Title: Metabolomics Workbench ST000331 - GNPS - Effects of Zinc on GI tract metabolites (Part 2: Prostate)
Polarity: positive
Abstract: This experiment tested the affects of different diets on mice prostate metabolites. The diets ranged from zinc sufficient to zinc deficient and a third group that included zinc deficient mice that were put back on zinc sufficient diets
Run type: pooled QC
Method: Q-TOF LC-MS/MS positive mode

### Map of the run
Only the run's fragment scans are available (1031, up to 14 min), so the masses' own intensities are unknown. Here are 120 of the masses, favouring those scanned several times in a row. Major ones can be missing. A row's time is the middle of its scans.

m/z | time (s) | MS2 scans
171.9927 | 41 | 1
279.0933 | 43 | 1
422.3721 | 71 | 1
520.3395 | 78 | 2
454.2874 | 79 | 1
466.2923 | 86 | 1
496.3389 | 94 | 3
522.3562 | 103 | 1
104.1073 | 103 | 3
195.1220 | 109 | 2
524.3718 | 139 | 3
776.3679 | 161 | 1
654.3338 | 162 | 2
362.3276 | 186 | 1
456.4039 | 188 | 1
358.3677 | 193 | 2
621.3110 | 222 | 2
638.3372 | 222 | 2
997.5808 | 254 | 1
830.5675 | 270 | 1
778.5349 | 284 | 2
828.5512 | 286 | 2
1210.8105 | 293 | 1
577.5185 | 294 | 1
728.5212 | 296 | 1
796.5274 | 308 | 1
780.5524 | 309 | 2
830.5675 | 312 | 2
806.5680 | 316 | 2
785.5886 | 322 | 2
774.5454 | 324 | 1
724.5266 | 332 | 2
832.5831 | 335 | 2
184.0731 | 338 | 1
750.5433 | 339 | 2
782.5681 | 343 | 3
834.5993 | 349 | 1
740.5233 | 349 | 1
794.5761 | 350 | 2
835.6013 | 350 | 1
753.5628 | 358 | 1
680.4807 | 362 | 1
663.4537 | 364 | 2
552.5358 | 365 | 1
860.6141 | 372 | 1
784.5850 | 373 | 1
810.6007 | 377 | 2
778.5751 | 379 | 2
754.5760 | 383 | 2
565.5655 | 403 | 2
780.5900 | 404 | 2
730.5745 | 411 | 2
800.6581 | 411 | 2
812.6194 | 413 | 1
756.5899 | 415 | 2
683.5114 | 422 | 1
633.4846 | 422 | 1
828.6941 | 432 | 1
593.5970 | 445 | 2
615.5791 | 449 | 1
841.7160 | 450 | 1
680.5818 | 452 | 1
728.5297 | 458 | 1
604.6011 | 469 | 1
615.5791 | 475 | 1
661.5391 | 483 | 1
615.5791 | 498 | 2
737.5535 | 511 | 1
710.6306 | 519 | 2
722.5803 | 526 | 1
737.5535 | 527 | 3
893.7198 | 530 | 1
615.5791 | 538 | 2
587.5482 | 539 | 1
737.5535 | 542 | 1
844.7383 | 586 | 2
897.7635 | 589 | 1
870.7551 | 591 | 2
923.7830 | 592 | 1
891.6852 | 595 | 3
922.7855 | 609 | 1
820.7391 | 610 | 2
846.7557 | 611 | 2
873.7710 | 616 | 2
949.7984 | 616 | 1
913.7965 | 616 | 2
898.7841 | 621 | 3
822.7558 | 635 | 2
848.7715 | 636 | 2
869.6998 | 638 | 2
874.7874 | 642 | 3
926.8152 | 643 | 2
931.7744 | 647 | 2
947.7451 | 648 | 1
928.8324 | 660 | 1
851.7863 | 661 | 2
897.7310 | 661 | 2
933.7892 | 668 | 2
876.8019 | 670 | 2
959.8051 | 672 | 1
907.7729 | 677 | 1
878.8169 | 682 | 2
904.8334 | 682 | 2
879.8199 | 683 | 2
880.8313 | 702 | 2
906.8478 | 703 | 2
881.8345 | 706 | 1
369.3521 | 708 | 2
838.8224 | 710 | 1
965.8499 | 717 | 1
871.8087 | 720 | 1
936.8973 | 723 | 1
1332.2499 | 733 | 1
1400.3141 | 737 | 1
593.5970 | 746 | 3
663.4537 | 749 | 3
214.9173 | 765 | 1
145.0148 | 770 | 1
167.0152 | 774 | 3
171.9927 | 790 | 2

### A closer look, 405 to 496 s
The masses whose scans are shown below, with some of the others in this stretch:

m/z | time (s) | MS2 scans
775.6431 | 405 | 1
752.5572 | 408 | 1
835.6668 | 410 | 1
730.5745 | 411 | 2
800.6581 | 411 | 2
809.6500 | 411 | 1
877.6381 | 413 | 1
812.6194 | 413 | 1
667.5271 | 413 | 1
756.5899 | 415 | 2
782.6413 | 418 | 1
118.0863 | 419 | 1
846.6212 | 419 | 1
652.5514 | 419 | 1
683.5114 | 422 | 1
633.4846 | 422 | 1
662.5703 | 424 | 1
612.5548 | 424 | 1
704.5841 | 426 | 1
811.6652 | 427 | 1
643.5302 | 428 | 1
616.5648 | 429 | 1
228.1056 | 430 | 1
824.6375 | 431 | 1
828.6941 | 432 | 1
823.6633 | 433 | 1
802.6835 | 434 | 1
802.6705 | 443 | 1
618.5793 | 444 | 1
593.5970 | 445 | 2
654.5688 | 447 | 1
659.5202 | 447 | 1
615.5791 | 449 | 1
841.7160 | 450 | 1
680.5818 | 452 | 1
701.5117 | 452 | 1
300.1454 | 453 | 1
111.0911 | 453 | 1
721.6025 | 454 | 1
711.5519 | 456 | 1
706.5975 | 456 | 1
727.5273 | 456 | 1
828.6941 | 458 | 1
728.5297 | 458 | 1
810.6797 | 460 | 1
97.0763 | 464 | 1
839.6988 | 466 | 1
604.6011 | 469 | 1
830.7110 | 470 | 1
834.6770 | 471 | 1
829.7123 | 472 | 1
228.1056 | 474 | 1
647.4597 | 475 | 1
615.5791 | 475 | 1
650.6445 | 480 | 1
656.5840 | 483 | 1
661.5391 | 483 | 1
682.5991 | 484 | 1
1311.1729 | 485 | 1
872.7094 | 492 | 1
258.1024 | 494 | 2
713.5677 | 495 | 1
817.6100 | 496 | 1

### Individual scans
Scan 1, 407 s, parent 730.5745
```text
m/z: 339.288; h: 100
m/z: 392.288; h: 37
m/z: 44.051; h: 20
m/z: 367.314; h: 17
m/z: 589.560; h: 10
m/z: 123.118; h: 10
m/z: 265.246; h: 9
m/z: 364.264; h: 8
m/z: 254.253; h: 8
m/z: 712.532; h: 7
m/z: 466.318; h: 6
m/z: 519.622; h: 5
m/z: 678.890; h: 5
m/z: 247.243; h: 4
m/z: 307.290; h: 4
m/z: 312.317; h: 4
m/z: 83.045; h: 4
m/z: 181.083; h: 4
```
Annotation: Tentative composition C41H81NO7P+.

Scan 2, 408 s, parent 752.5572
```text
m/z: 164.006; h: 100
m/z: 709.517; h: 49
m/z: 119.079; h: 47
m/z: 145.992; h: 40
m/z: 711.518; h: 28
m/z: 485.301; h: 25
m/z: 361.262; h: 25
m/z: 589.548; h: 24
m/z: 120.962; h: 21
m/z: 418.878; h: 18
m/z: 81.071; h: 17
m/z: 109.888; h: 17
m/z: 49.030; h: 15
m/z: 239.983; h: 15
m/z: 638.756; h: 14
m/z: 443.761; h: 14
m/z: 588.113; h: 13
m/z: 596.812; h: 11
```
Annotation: Tentative composition C41H80NNaO7P+. Another ion of the same compound would help confirm this.

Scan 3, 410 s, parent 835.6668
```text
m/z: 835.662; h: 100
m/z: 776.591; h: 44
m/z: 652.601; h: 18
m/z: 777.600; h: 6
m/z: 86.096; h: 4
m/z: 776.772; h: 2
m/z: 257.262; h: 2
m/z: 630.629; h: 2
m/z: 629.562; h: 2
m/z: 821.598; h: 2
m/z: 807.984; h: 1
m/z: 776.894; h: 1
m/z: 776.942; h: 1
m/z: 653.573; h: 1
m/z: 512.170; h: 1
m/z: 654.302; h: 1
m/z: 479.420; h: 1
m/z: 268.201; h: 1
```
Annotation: [M+Na]+ of SM 42:2;O2, C47H93N2O6P.
Peak formulas, by exact mass:
835.662: C47H93N2NaO6P+ precursor
776.591: C44H84NNaO6P+ (C3H9N lost)
86.096: C5H12N+

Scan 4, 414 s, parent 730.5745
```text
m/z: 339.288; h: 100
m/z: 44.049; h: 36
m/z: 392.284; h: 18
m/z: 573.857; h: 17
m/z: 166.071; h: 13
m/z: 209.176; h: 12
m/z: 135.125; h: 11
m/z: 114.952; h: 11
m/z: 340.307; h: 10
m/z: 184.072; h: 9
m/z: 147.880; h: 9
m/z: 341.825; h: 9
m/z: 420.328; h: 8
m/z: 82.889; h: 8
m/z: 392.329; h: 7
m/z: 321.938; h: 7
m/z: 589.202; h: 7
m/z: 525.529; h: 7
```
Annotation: Tentative composition C41H81NO7P+. A better scan would help confirm this.

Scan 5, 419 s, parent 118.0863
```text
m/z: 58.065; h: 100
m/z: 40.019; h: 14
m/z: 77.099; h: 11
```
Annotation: The ion is C5H12NO2+.
Peak formulas, by exact mass:
58.065: C3H8N+ (C2H4O2 lost)
40.019: C2H2N+

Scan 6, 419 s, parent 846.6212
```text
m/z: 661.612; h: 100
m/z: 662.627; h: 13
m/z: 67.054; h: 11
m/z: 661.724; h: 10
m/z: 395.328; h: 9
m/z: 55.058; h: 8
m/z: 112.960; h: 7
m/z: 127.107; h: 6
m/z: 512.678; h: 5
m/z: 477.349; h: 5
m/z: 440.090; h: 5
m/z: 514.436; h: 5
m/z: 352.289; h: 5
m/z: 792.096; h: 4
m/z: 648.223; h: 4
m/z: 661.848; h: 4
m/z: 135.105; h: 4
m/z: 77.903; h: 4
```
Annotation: Level 3: PS 40:1 | C46H88NO10P | [M+H]+. Sum composition; the individual chains are not resolved.
Peak formulas, by exact mass:
661.612: C43H81O4+
395.328: C21H48O4P+
67.054: C5H7+

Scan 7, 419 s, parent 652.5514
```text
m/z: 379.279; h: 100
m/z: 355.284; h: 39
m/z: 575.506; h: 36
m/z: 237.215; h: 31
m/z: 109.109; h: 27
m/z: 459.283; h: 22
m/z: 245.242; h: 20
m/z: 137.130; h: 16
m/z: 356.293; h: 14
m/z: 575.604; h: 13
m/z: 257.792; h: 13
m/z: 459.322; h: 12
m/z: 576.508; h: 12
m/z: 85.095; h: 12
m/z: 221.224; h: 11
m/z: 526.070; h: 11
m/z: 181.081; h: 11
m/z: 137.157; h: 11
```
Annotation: Tentative composition C39H74NO6+. Much of the strong signal is not assigned to this ion.

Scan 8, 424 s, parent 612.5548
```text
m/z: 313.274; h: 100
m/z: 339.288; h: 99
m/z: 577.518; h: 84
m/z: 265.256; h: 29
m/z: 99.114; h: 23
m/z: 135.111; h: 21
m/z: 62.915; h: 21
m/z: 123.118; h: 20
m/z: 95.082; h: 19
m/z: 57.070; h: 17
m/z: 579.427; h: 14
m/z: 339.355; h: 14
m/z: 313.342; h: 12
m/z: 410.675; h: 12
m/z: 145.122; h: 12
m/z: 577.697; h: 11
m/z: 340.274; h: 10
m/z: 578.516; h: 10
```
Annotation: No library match. No confident formula.

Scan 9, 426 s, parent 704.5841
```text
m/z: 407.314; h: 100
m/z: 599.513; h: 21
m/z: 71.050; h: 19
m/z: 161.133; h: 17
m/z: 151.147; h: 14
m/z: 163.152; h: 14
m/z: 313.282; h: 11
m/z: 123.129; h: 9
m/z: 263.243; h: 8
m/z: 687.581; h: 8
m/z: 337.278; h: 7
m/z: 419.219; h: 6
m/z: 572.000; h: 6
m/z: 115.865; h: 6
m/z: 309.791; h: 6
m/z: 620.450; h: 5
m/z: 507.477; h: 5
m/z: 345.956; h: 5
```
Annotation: Tentative composition C43H78NO6+.

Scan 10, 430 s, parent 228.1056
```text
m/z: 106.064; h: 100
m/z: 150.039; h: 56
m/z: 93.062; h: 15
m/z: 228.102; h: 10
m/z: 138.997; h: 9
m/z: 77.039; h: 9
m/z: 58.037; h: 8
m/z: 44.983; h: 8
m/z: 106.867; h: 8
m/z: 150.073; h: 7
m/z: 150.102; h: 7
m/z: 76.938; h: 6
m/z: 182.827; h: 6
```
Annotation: Tentative composition C11H18NO2S+. The call may need more than this one scan.

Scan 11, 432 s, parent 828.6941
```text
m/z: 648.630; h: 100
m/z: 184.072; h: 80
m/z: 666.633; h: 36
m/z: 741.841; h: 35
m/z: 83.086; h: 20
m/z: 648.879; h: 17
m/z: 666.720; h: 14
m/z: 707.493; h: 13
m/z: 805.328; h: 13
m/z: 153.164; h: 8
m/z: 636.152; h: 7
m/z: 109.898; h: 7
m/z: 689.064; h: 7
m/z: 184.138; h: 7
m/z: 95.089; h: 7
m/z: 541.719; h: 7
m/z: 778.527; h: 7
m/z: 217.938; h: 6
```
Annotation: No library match. No confident formula. Precursor loses C6H12O6 to 648.630.

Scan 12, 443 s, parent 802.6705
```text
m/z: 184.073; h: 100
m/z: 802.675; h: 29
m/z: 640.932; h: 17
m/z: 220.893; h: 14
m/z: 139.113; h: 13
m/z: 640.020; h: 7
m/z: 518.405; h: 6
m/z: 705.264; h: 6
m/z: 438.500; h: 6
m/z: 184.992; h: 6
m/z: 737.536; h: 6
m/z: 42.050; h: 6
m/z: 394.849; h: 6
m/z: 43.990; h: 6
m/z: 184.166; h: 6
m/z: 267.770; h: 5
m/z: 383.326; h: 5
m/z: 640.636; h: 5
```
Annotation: [M+H]+ of PC O-38:1, C46H92NO7P (rule-based lipid annotation).
Peak formulas, by exact mass:
802.675: C46H93NO7P+ precursor
184.073: C5H15NO4P+

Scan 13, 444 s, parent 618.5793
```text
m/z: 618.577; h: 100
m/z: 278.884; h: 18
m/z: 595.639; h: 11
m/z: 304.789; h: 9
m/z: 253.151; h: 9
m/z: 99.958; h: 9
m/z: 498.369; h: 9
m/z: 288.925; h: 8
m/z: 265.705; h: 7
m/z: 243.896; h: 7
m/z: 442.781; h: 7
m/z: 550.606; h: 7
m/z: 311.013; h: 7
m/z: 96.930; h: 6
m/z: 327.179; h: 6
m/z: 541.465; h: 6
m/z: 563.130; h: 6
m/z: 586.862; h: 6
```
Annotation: Reads as inorganic or metal-containing ion.

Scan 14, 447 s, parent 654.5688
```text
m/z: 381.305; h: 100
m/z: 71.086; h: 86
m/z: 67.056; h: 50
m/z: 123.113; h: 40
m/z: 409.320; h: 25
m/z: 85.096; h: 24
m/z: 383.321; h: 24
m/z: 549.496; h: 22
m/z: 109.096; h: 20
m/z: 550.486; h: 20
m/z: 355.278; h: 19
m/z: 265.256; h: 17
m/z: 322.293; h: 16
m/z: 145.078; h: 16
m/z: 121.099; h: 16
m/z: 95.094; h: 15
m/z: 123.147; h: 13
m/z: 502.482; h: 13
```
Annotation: Tentative composition C39H76NO6+.

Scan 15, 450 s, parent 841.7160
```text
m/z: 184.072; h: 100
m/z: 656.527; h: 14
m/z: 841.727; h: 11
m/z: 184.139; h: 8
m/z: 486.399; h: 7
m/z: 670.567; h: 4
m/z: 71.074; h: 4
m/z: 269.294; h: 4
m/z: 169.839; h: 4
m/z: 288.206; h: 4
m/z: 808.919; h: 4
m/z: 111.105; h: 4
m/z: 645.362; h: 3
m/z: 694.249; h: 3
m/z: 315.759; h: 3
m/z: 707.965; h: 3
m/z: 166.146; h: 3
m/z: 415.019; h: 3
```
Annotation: Level 3: SM 44:2;O2 | C49H97N2O6P | [M+H]+.

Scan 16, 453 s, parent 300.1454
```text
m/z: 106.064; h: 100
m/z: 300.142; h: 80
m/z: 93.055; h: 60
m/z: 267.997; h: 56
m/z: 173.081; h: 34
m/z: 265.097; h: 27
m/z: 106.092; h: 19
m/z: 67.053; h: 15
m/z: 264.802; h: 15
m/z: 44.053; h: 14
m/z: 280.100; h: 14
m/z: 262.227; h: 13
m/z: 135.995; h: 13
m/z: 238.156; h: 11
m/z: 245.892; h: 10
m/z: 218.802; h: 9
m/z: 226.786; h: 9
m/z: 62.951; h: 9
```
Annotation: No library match. No confident formula.

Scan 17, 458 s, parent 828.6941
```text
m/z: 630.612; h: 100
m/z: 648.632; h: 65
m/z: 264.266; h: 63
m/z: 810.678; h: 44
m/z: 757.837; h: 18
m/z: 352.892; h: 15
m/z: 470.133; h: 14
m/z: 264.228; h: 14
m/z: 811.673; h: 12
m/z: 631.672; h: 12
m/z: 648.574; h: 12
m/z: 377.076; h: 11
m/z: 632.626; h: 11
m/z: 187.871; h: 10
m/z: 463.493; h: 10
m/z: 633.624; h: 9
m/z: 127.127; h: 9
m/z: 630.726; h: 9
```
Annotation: The ion is C48H94NO9+.

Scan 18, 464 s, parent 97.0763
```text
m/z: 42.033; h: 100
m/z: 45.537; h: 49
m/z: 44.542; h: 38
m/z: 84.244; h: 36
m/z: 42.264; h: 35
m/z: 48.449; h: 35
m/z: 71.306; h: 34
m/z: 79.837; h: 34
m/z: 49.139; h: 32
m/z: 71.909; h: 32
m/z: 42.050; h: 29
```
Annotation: C5H9N2+; most likely C5H8N2 as [M+H]+. No structure assigned. Much of the strong signal is not assigned to this ion.

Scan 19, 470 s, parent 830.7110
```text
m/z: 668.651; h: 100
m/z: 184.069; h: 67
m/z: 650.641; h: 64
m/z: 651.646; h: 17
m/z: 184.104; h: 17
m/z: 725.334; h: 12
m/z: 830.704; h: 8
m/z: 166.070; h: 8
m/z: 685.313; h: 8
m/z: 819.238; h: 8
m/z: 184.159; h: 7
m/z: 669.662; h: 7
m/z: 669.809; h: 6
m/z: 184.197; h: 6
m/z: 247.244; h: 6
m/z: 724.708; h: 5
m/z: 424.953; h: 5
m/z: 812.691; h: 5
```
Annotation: Tentative composition C48H96NO9+.

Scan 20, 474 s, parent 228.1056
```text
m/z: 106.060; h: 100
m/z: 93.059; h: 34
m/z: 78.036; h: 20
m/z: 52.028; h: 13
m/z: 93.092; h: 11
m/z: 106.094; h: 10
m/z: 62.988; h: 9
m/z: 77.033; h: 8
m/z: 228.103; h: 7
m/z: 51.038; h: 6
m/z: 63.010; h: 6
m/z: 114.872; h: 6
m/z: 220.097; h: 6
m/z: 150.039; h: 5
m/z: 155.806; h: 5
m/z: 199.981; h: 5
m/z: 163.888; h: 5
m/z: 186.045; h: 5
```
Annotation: Tentative composition C11H18NO2S+. The call may need more than this one scan. Much of the strong signal is not assigned to this ion.

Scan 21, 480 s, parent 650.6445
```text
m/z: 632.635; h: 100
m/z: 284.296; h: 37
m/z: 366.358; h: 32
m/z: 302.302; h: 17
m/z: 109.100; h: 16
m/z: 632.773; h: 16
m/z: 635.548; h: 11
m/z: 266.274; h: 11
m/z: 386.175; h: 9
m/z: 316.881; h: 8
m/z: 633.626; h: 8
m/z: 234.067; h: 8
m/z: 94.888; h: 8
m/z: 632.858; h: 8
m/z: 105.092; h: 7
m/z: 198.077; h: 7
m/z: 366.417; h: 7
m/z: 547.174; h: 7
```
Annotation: Tentative composition C42H84NO3+. Likely class: Sphingolipids.
Peak formulas, by exact mass:
632.635: C42H82NO2+ (H2O lost)
284.296: C18H38NO+
105.092: C5H13O2+

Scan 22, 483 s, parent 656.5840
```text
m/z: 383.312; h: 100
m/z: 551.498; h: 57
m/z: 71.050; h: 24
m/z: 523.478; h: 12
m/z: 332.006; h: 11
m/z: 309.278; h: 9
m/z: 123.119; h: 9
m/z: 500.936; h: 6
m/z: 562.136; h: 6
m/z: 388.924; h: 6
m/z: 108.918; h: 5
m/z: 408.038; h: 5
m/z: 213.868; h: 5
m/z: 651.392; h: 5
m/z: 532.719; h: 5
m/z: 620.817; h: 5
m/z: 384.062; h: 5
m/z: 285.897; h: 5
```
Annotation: The ion is C39H78NO6+.

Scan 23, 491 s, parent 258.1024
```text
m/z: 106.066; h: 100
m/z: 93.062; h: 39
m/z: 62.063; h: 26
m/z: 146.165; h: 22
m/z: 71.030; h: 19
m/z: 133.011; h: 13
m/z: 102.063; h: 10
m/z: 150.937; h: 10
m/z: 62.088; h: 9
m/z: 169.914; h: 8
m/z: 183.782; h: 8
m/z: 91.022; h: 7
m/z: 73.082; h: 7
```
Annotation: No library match. No confident formula.

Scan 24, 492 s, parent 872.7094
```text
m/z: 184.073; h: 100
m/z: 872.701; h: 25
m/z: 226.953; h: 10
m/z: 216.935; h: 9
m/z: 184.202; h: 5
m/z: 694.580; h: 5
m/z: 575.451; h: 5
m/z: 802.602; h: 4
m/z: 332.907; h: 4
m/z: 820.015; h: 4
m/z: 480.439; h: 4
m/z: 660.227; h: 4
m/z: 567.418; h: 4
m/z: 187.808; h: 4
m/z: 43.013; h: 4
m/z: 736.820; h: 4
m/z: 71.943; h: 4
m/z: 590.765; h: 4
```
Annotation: PC 42:1, C50H98NO8P, [M+H]+; phosphatidylcholine by its class-specific fragments. Sum composition; the individual chains are not resolved.
Peak formulas, by exact mass:
872.701: C50H99NO8P+ precursor
184.073: C5H15NO4P+

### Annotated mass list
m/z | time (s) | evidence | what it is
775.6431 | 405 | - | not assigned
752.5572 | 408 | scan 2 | tentatively C41H80NNaO7P+
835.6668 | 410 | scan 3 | SM 42:2;O2, C47H93N2O6P [M+Na]+
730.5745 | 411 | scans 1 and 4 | tentatively C41H81NO7P+
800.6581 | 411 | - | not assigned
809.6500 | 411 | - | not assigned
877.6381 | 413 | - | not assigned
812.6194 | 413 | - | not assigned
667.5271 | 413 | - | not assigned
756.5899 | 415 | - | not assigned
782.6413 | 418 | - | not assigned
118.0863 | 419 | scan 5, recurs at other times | C5H12NO2+ (perhaps background, or a peak's tail)
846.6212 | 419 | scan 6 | PS 40:1, C46H88NO10P [M+H]+
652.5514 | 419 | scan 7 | tentatively C39H74NO6+ (the spectrum may be mixed)
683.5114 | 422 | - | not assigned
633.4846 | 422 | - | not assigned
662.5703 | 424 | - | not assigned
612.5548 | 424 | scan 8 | not assigned
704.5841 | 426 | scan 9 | tentatively C43H78NO6+
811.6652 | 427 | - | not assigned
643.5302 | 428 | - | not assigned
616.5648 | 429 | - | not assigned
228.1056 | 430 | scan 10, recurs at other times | tentatively C11H18NO2S+ (perhaps background, or a peak's tail)
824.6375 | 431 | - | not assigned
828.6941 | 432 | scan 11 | not assigned
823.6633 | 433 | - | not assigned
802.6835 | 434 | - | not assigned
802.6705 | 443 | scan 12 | PC O-38:1, C46H92NO7P [M+H]+
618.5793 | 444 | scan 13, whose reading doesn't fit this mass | not assigned
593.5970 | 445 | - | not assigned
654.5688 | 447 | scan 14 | tentatively C39H76NO6+
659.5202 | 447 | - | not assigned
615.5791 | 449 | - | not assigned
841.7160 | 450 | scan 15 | SM 44:2;O2, C49H97N2O6P [M+H]+
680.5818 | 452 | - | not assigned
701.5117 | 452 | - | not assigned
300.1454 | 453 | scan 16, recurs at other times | not assigned (perhaps background, or a peak's tail)
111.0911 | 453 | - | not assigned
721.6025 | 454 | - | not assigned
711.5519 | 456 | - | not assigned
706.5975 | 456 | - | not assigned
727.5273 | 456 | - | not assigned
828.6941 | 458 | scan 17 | probably C48H94NO9+
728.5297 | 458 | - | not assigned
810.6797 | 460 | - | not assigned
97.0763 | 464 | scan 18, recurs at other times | probably C5H8N2 [M+H]+ (the spectrum may be mixed) (perhaps background, or a peak's tail)
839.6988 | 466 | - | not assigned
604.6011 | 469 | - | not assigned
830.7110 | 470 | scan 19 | tentatively C48H96NO9+
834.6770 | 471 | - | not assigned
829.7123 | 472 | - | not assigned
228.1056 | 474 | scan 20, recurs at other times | tentatively C11H18NO2S+ (the spectrum may be mixed) (perhaps background, or a peak's tail)
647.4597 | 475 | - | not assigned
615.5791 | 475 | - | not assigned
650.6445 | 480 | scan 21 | tentatively C42H84NO3+
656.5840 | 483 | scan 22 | probably C39H78NO6+
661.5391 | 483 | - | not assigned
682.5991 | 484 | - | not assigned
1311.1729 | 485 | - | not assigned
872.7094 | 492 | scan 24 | PC 42:1, C50H98NO8P [M+H]+
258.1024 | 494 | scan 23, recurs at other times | not assigned (perhaps background, or a peak's tail)
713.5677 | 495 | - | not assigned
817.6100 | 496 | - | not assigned